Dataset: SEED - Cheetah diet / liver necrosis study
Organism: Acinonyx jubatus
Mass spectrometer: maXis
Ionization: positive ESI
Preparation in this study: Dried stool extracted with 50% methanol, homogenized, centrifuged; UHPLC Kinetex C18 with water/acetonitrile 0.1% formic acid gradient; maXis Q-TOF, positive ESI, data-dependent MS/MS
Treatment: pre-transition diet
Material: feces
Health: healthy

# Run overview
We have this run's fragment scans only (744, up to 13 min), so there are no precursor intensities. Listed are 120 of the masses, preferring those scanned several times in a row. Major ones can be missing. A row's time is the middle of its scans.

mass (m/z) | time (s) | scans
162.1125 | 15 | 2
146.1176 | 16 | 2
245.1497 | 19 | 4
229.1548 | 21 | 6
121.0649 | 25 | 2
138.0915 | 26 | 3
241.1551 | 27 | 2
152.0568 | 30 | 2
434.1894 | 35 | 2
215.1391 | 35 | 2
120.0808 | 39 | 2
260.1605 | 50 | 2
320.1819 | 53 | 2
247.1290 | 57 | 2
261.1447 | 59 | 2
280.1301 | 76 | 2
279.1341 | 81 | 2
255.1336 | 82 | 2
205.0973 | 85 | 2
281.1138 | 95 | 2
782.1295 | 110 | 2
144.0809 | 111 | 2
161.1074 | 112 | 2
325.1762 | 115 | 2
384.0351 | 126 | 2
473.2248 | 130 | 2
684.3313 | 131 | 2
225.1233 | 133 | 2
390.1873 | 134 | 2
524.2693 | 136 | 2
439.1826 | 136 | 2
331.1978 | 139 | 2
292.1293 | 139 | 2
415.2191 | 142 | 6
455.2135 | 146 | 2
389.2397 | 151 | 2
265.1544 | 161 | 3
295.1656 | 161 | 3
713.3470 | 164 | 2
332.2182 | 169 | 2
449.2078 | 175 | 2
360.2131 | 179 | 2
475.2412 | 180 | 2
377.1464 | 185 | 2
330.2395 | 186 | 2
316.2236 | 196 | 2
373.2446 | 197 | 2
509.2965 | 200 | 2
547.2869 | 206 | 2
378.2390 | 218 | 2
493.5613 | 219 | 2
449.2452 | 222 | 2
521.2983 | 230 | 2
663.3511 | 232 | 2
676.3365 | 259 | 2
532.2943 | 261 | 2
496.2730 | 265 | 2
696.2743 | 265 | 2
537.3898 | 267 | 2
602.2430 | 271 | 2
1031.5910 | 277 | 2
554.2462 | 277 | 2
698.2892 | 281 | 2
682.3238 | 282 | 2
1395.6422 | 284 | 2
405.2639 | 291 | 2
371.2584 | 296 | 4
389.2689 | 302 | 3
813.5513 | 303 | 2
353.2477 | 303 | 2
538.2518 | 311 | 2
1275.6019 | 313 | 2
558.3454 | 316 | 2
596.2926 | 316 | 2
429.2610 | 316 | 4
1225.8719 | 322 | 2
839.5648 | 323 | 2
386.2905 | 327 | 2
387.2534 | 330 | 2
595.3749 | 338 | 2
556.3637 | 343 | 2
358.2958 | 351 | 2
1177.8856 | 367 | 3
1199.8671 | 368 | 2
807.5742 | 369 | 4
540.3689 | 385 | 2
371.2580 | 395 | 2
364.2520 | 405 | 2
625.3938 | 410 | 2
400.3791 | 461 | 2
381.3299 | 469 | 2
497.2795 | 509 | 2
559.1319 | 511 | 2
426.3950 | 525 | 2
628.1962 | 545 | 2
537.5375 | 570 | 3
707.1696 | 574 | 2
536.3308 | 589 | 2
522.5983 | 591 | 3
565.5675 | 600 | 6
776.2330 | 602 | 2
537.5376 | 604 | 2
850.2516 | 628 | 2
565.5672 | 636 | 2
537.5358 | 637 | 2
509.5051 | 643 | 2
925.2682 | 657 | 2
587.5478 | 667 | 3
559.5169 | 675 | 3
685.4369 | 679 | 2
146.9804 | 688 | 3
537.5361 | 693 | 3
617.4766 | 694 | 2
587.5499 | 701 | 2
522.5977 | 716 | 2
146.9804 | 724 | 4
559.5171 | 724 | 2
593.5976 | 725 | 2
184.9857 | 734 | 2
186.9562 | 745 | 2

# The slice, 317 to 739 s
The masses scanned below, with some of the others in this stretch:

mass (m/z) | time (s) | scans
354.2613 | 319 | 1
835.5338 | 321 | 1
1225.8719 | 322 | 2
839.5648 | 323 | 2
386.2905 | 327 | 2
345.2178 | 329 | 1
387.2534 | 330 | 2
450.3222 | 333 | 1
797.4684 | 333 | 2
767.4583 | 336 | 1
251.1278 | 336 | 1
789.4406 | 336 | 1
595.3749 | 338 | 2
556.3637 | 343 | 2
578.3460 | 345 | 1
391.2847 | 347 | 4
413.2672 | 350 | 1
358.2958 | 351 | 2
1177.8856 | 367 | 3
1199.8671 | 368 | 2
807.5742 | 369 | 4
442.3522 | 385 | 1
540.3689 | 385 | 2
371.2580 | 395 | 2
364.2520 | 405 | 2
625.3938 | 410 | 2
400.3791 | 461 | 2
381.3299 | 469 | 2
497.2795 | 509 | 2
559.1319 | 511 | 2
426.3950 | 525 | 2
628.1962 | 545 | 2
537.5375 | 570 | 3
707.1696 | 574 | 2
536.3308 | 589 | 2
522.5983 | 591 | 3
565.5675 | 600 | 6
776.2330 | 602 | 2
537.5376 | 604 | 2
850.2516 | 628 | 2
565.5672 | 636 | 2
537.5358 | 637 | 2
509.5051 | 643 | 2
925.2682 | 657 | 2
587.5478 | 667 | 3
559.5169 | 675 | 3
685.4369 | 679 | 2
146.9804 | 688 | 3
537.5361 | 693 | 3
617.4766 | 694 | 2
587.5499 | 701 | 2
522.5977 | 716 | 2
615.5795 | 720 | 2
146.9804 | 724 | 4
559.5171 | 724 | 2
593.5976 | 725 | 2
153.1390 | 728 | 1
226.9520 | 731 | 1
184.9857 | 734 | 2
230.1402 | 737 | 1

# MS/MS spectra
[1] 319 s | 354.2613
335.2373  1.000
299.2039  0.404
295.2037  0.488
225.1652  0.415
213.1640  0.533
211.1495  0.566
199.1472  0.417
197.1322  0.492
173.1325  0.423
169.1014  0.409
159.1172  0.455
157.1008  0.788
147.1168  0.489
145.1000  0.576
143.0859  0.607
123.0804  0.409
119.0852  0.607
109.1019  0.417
Fragments with one fitting formula: 147.1168 C11H15+, 143.0859 C11H11+, 123.0804 C8H11O+, 119.0852 C9H11+.

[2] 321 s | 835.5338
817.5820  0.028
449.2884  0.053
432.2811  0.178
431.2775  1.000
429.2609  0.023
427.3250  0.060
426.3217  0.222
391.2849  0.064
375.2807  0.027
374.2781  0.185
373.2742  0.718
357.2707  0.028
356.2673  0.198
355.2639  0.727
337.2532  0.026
Best ion formula, uncertain: C48H76NaO10+. This scan alone may not settle the call. Confidence 0.79.
Peak assignments:
  m/z 355.2639 C24H35O2+
  m/z 373.2742 C24H37O3+
  m/z 391.2849 C24H39O4+
  m/z 431.2775 C24H40NaO5+
  m/z 449.2884 C24H42NaO6+
Chance of each structure for C24H38O5 [2M+Na]+:
  7-Ketodeoxycholic acid, CC(CCC(=O)O)C1CCC2C3C(=O)CC4CC(O)CCC4(C)C3CC(O)C12C, p=21%
  not listed, p=79%

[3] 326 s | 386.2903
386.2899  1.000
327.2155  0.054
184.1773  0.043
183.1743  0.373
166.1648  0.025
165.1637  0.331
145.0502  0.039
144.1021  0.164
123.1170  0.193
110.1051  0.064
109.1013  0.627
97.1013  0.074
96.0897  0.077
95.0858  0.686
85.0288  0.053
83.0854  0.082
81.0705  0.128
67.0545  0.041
Likely formula C21H39NO5 ([M+H]+, ion C21H40NO5+). Confidence 0.85.
Peak assignments:
  m/z 67.0545 C5H7+
  m/z 81.0705 C6H9+
  m/z 83.0854 C6H11+
  m/z 85.0288 C4H5O2+
  m/z 95.0858 C7H11+
  m/z 97.1013 C7H13+
  m/z 109.1013 C8H13+
  m/z 123.1170 C9H15+
  m/z 144.1021 C7H14NO2+
  m/z 145.0502 C6H9O4+
  m/z 165.1637 C12H21+
  m/z 183.1743 C12H23O+
  m/z 386.2899 C21H40NO5+ (precursor)

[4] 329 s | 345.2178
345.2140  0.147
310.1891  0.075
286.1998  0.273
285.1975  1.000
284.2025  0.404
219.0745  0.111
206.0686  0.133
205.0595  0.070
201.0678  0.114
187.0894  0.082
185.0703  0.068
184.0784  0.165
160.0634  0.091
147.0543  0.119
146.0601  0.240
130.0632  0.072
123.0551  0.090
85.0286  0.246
Likely formula C20H28N2O3 ([M+H]+, ion C20H29N2O3+).

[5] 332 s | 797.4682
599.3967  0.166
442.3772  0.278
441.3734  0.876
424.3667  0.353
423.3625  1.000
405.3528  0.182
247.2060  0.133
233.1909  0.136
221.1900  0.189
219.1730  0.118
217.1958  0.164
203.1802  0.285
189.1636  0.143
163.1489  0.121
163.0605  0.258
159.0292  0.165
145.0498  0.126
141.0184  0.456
Tentatively Soyasaponin III, CC1(C)CC(O)C2(C)CCC3(C)C(=CCC4C5(C)CCC(OC6OC(C(=O)O)C(O)C(O)C6OC6OC(CO)C(O)C(O)C6O)C(C)(CO)C5CCC43C)C2C1 or a related isomer (C42H68O14, [M+H]+). Confidence 0.69.
Peak assignments:
  m/z 141.0184 C6H5O4+
  m/z 145.0498 C6H9O4+
  m/z 159.0292 C6H7O5+
  m/z 163.0605 C6H11O5+
  m/z 163.1489 C12H19+
  m/z 189.1636 C14H21+
  m/z 203.1802 C15H23+
  m/z 217.1958 C16H25+
  m/z 221.1900 C15H25O+
  m/z 233.1909 C16H25O+
  m/z 247.2060 C17H27O+
  m/z 405.3528 C30H45+
  m/z 423.3625 C30H47O+
  m/z 441.3734 C30H49O2+
  m/z 599.3967 C36H55O7+ (loss of C6H14O7)

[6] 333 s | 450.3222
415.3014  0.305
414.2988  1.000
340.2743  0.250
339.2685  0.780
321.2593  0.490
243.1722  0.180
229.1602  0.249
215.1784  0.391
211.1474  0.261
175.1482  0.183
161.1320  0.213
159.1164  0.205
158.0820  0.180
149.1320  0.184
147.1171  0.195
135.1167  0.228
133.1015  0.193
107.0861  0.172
The ion is C26H44NO5+. Confidence 1.00.
Peak assignments:
  m/z 107.0861 C8H11+
  m/z 133.1015 C10H13+
  m/z 135.1167 C10H15+
  m/z 147.1171 C11H15+
  m/z 149.1320 C11H17+
  m/z 158.0820 C7H12NO3+
  m/z 159.1164 C12H15+
  m/z 161.1320 C12H17+
  m/z 175.1482 C13H19+
  m/z 211.1474 C16H19+
  m/z 339.2685 C24H35O+

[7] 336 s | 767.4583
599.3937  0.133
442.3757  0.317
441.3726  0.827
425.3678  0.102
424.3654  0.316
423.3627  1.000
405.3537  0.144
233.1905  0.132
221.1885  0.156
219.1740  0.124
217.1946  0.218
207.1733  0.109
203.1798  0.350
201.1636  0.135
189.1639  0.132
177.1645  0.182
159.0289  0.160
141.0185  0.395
Likely Soyasaponin IV, CC1(C)CC(O)C2(C)CCC3(C)C(=CCC4C5(C)CCC(OC6OC(C(=O)O)C(O)C(O)C6OC6OCC(O)C(O)C6O)C(C)(CO)C5CCC43C)C2C1 or a close isomer (C41H66O13, [M+H]+). Confidence 0.85.
Peak assignments:
  m/z 141.0185 C6H5O4+
  m/z 159.0289 C6H7O5+
  m/z 177.1645 C13H21+
  m/z 189.1639 C14H21+
  m/z 201.1636 C15H21+
  m/z 203.1798 C15H23+
  m/z 217.1946 C16H25+
  m/z 219.1740 C15H23O+
  m/z 233.1905 C16H25O+
  m/z 423.3627 C30H47O+
  m/z 441.3726 C30H49O2+
  m/z 599.3937 C36H55O7+ (loss of C5H12O6)
Chance of each structure for C41H66O13 [M+H]+:
  Soyasaponin IV, CC1(C)CC(O)C2(C)CCC3(C)C(=CCC4C5(C)CCC(OC6OC(C(=O)O)C(O)C(O)C6OC6OCC(O)C(O)C6O)C(C)(CO)C5CCC43C)C2C1, p=31%
  CC1(C)CC(O)C2(C)CCC3(C)C(=CCC4C5(C)CCC(OC6OC(C(=O)O)C(O)C(O)C6OC6OC(CO)C(O)C6O)C(C)(CO)C5CCC43C)C2C1, p=5%
  not listed, p=64%

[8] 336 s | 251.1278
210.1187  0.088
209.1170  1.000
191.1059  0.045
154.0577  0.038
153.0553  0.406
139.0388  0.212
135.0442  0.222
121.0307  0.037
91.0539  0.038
Likely formula C14H18O4 ([M+H]+, ion C14H19O4+). Confidence 0.79.
Peak assignments:
  m/z 135.0442 C8H7O2+ (loss of C6H12O2)
  m/z 139.0388 C7H7O3+ (loss of C7H12O)
  m/z 153.0553 C8H9O3+ (loss of C6H10O)
  m/z 191.1059 C12H15O2+ (loss of C2H4O2)
  m/z 209.1170 C12H17O3+ (loss of C2H2O)

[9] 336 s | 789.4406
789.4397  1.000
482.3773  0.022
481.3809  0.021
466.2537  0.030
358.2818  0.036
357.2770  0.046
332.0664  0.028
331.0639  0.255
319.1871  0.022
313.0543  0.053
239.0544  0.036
Comes out with scan 7, and the two masses fit one molecule, C41H66O13, as [M+H]+ there and [M+Na]+ here. Likely Soyasaponin IV, CC1(C)CC(O)C2(C)CCC3(C)C(=CCC4C5(C)CCC(OC6OC(C(=O)O)C(O)C(O)C6OC6OCC(O)C(O)C6O)C(C)(CO)C5CCC43C)C2C1 or a close isomer (C41H66O13, [M+Na]+). Confidence 0.75.
Peak assignments:
  m/z 239.0544 C11H11O6+
  m/z 313.0543 C11H14NaO9+
  m/z 331.0639 C11H16NaO10+
  m/z 357.2770 C22H38NaO2+
  m/z 466.2537 C23H39NaO8+•
  m/z 789.4397 C41H66NaO13+ (precursor)
Chance of each structure for C41H66O13 [M+Na]+:
  Soyasaponin IV, CC1(C)CC(O)C2(C)CCC3(C)C(=CCC4C5(C)CCC(OC6OC(C(=O)O)C(O)C(O)C6OC6OCC(O)C(O)C6O)C(C)(CO)C5CCC43C)C2C1, p=22%
  not listed, p=78%

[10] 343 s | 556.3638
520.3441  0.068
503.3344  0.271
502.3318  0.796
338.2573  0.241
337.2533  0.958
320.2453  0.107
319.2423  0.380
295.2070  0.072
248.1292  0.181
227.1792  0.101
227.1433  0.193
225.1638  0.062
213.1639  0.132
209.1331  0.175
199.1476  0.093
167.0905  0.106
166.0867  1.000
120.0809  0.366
[M+H]+, C33H49NO6, CC(CCC(=O)NC(Cc1ccccc1)C(=O)O)C1CCC2C3C(O)CC4CC(O)CCC4(C)C3CC(O)C12C, Phe-CA [level 2].
Peak assignments:
  m/z 120.0809 C8H10N+ phenylalanine immonium
  m/z 166.0867 C9H12NO2+ from *NC(Cc1ccccc1)C(=O)O
  m/z 199.1476 C15H19+
  m/z 209.1331 C16H17+
  m/z 213.1639 C16H21+
  m/z 225.1638 C17H21+
  m/z 227.1433 C16H19O+
  m/z 227.1792 C17H23+
  m/z 248.1292 C14H18NO3+ from *C(C)CCC(=O)NC(Cc1ccccc1)C(=O)O
  m/z 319.2423 C24H31+
  m/z 337.2533 C24H33O+
  m/z 502.3318 C33H44NO3+ (loss of 3 H2O)
  m/z 520.3441 C33H46NO4+ (loss of 2 H2O)

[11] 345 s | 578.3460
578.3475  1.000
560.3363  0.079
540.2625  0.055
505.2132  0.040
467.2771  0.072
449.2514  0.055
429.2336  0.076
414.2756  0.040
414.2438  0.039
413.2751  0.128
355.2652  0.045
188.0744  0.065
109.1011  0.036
Comes out with scan 10, and the two masses fit one molecule, C33H49NO6, as [M+H]+ there and [M+Na]+ here. [M+Na]+ of C33H49NO6; best candidate, uncertain: Phe-CA, CC(CCC(=O)NC(Cc1ccccc1)C(=O)O)C1CCC2C3C(O)CC4CC(O)CCC4(C)C3CC(O)C12C.

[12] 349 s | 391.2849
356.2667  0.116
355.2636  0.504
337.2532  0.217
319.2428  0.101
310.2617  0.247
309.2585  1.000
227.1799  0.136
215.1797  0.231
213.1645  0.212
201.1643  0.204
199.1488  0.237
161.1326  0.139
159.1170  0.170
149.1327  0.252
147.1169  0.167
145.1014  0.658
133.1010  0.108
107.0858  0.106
Putatively 12-Ketolithocholic acid (C24H38O4, [M+H]+): CC(CCC(=O)O)C1CCC2C3CCC4CC(O)CCC4(C)C3CC(=O)C12C Isomers are not excluded.
Peak assignments:
  m/z 107.0858 C8H11+
  m/z 133.1010 C10H13+
  m/z 145.1014 C11H13+
  m/z 147.1169 C11H15+
  m/z 149.1327 C11H17+
  m/z 159.1170 C12H15+
  m/z 161.1326 C12H17+
  m/z 199.1488 C15H19+ (loss of C9H20O4)
  m/z 201.1643 C15H21+ (loss of C9H18O4)
  m/z 213.1645 C16H21+ (loss of C8H18O4)
  m/z 215.1797 C16H23+ (loss of C8H16O4)
  m/z 227.1799 C17H23+ (loss of C7H16O4)
  m/z 309.2585 C23H33+
  m/z 319.2428 C24H31+
  m/z 337.2532 C24H33O+ (loss of 3 H2O)
  m/z 355.2636 C24H35O2+ (loss of 2 H2O)

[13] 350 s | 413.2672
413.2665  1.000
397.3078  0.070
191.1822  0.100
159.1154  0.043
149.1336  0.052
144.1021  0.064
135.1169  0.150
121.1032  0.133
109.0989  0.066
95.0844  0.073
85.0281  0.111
Comes out with scan 12, and the two masses fit one molecule, C24H38O4, as [M+H]+ there and [M+Na]+ here. The ion is then C24H38NaO4+.

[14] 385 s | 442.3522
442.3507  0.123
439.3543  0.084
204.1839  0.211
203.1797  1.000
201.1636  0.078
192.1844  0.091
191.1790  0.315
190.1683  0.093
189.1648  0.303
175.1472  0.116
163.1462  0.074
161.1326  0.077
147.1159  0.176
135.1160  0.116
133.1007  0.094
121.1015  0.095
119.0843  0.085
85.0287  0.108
Best ion formula, uncertain: C25H48NO5+. Confidence 0.79.
Peak assignments:
  m/z 85.0287 C4H5O2+
  m/z 121.1015 C9H13+
  m/z 133.1007 C10H13+
  m/z 135.1160 C10H15+
  m/z 161.1326 C12H17+
  m/z 189.1648 C14H21+
  m/z 191.1790 C14H23+
  m/z 201.1636 C15H21+
  m/z 203.1797 C15H23+
  m/z 442.3507 C25H48NO5+ (precursor)

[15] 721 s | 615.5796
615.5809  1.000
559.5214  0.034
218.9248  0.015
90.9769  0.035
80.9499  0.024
The ion is C38H76N2NaO2+. Another ion of the same compound would help confirm this.

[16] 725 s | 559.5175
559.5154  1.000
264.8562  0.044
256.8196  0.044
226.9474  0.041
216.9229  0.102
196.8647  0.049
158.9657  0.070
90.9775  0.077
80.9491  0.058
Likely inorganic or metal-containing ion. Confidence 0.80.

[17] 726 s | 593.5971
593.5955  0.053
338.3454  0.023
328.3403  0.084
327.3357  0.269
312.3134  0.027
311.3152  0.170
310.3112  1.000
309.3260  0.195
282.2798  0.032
Likely CCCCCCCCCCCCCCCCCC(=O)NCCNC(=O)CCCCCCCCCCCCCCCCC or a close isomer (C38H76N2O2, [M+H]+). Confidence 0.75. Class: Fatty Acyls.
Peak assignments:
  m/z 309.3260 C20H41N2+
  m/z 310.3112 C20H40NO+
  m/z 593.5955 C38H77N2O2+ (precursor)

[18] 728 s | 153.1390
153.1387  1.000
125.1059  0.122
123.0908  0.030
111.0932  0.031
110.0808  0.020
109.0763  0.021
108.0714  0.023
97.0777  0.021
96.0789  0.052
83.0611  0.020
The ion is C9H17N2+. This scan alone may not settle the call.

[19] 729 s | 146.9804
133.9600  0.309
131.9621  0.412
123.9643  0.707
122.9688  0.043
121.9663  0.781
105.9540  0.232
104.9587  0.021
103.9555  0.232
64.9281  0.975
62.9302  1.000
Likely inorganic or metal-containing ion. Confidence 0.80.

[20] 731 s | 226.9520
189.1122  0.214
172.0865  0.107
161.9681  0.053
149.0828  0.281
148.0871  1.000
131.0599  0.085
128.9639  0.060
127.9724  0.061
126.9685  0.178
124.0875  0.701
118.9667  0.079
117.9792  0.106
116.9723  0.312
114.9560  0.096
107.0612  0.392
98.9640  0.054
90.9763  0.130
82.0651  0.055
Likely salt cluster ion. This scan alone may not settle the call. Confidence 0.77.

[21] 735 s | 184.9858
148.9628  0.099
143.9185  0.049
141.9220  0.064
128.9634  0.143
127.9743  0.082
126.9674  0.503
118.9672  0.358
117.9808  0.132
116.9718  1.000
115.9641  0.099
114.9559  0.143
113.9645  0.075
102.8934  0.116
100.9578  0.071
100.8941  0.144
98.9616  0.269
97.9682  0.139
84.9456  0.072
Likely inorganic or metal-containing ion. Confidence 0.80.

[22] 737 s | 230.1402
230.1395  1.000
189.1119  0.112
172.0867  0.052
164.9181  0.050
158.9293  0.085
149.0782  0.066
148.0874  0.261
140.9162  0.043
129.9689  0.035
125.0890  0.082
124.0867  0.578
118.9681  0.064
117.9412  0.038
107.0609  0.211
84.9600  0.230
Best ion formula, uncertain: C12H16N5+. This scan alone may not settle the call. Confidence 0.88.
Peak assignments:
  m/z 107.0609 C6H7N2+ (loss of C6H9N3)
  m/z 124.0867 C6H10N3+ (loss of C6H6N2)
  m/z 148.0874 C8H10N3+ (loss of C4H6N2)
  m/z 172.0867 C10H10N3+ (loss of C2H6N2)
  m/z 230.1395 C12H16N5+ (precursor)

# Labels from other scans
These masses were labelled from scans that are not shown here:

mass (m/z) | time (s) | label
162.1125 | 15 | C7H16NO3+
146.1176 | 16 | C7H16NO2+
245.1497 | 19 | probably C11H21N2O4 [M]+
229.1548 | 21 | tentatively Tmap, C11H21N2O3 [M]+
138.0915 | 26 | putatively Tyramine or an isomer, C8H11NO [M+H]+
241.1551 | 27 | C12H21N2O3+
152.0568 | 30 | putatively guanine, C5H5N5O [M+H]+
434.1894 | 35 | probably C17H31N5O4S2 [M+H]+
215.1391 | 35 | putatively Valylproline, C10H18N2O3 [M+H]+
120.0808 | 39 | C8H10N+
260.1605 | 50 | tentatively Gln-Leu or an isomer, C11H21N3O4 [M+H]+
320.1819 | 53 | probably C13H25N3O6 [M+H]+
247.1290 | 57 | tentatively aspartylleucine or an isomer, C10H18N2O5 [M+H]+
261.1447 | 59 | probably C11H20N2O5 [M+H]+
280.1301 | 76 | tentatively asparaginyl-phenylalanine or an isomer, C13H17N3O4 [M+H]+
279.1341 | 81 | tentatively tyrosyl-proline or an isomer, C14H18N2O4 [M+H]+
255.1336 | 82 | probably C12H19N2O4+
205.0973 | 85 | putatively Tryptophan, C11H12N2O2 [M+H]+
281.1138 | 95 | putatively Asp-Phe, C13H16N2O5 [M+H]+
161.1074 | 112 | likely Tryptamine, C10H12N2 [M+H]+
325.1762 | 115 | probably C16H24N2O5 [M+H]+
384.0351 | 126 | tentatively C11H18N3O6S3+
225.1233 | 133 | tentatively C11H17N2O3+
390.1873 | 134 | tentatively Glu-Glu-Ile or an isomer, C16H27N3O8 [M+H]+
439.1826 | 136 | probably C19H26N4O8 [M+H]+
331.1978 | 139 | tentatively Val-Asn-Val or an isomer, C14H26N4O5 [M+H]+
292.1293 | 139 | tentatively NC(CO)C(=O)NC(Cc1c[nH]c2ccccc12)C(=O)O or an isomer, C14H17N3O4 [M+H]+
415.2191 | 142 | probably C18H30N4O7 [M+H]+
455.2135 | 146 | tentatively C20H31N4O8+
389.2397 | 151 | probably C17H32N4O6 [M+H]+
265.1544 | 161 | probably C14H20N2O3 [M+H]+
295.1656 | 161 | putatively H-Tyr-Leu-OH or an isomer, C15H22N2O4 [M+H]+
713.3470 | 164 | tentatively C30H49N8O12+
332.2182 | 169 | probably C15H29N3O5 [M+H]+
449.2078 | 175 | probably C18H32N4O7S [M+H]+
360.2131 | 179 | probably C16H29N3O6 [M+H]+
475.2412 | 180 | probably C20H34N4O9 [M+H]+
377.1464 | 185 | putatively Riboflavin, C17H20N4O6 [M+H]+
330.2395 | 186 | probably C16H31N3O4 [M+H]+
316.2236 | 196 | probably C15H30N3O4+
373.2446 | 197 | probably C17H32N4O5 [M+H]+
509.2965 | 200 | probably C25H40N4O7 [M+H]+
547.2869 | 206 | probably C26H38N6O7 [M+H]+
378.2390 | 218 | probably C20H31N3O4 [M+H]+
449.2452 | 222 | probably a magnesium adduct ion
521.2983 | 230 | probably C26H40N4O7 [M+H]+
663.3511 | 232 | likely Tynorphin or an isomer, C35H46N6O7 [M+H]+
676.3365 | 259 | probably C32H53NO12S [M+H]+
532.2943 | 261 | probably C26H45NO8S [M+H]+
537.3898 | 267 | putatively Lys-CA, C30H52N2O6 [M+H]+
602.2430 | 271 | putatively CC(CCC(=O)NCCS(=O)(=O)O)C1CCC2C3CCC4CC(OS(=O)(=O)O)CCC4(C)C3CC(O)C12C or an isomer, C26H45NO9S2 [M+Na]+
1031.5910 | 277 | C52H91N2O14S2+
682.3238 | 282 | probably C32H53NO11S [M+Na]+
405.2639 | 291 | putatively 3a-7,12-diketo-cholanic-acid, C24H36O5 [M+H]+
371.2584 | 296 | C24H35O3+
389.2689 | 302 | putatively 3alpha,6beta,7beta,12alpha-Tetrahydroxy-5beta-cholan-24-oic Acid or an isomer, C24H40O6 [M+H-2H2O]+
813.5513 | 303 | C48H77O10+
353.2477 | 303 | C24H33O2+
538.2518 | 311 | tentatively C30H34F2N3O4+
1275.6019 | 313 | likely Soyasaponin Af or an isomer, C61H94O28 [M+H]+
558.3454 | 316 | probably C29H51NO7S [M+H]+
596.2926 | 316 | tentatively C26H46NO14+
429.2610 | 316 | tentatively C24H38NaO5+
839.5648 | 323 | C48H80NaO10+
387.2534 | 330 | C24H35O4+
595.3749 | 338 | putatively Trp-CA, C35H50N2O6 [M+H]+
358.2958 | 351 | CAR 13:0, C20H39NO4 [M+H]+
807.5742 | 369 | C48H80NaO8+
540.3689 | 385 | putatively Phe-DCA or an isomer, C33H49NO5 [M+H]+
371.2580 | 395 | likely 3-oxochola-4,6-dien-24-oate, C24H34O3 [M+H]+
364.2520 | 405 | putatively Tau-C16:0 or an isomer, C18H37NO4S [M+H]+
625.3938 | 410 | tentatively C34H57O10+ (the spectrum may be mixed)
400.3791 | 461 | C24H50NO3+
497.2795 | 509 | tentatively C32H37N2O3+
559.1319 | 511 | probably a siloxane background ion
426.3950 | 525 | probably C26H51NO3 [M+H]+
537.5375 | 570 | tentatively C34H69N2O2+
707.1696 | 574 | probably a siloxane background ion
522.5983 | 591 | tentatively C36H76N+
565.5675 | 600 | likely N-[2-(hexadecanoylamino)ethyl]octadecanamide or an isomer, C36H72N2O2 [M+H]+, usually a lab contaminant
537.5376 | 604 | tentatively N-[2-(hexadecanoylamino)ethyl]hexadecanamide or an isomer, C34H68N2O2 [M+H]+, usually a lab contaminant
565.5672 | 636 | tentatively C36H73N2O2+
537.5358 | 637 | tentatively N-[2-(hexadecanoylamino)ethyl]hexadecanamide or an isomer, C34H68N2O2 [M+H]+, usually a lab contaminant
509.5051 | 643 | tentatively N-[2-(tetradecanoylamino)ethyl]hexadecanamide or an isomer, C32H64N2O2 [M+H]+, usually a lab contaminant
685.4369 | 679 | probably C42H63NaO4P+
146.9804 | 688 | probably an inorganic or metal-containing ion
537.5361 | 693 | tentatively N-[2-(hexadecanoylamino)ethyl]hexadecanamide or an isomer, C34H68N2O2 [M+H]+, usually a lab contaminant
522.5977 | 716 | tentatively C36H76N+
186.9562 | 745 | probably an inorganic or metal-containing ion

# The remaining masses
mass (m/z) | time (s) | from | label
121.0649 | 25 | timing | probably [M+H-NH3]+ of the molecule that gives 138.0915 (putatively Tyramine or an isomer)
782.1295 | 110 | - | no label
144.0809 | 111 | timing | probably [M+H-NH3]+ of the molecule that gives 161.1074 (likely Tryptamine)
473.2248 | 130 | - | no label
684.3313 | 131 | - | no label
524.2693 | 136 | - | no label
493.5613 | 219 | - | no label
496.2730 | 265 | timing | probably [M+H-2H2O]+ of the molecule that gives 532.2943 (C26H45NO8S)
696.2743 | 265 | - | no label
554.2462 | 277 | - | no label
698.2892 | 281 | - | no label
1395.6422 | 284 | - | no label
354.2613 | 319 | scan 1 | no label
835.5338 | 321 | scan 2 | tentatively C48H76NaO10+
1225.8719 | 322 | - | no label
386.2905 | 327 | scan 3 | probably C21H39NO5 [M+H]+
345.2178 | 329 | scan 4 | probably C20H28N2O3 [M+H]+
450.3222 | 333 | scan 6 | C26H44NO5+
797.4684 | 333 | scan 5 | tentatively Soyasaponin III or an isomer, C42H68O14 [M+H]+
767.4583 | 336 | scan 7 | likely Soyasaponin IV or an isomer, C41H66O13 [M+H]+
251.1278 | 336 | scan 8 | probably C14H18O4 [M+H]+
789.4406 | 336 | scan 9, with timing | probably [M+Na]+ of the molecule that gives 767.4583 (likely Soyasaponin IV or an isomer)
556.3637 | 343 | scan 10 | putatively Phe-CA, C33H49NO6 [M+H]+
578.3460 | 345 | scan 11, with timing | probably [M+Na]+ of the molecule that gives 556.3637 (putatively Phe-CA)
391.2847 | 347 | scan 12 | putatively 12-Ketolithocholic acid, C24H38O4 [M+H]+
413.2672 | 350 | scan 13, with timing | probably [M+Na]+ of the molecule that gives 391.2847 (putatively 12-Ketolithocholic acid)
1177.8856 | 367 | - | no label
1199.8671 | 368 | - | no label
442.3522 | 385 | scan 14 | tentatively C25H48NO5+
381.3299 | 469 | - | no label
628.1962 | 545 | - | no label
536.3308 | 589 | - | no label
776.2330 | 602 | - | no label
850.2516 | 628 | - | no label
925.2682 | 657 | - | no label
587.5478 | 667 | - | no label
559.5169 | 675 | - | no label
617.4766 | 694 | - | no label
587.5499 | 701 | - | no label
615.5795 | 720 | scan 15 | probably C38H76N2NaO2+
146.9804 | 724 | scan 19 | probably an inorganic or metal-containing ion
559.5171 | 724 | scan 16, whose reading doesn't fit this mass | no label
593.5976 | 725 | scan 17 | likely CCCCCCCCCCCCCCCCCC(=O)NCCNC(=O)CCCCCCCCCCCCCCCCC or an isomer, C38H76N2O2 [M+H]+, usually a lab contaminant
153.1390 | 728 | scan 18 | probably C9H17N2+
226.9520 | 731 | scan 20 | probably a salt cluster ion
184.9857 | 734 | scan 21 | probably an inorganic or metal-containing ion
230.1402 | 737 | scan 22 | tentatively C12H16N5+

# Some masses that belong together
- At 26 s, 2 masses probably come from one molecule, putatively Tyramine or an isomer (C8H11NO): 138.0915 [M+H]+ and 121.0649 [M+H-NH3]+.
- At 112 s, 2 masses probably come from one molecule, likely Tryptamine (C10H12N2): 161.1074 [M+H]+ and 144.0809 [M+H-NH3]+.
- At 261 s, 2 masses probably come from one molecule, C26H45NO8S: 532.2943 [M+H]+ and 496.2730 [M+H-2H2O]+.
- At 336 s, 2 masses probably come from one molecule, likely Soyasaponin IV or an isomer (C41H66O13): 767.4583 [M+H]+ and 789.4406 [M+Na]+.
- At 343 s, 2 masses probably come from one molecule, putatively Phe-CA (C33H49NO6): 556.3637 [M+H]+ and 578.3460 [M+Na]+.
- At 347 s, 2 masses probably come from one molecule, putatively 12-Ketolithocholic acid (C24H38O4): 391.2847 [M+H]+ and 413.2672 [M+Na]+.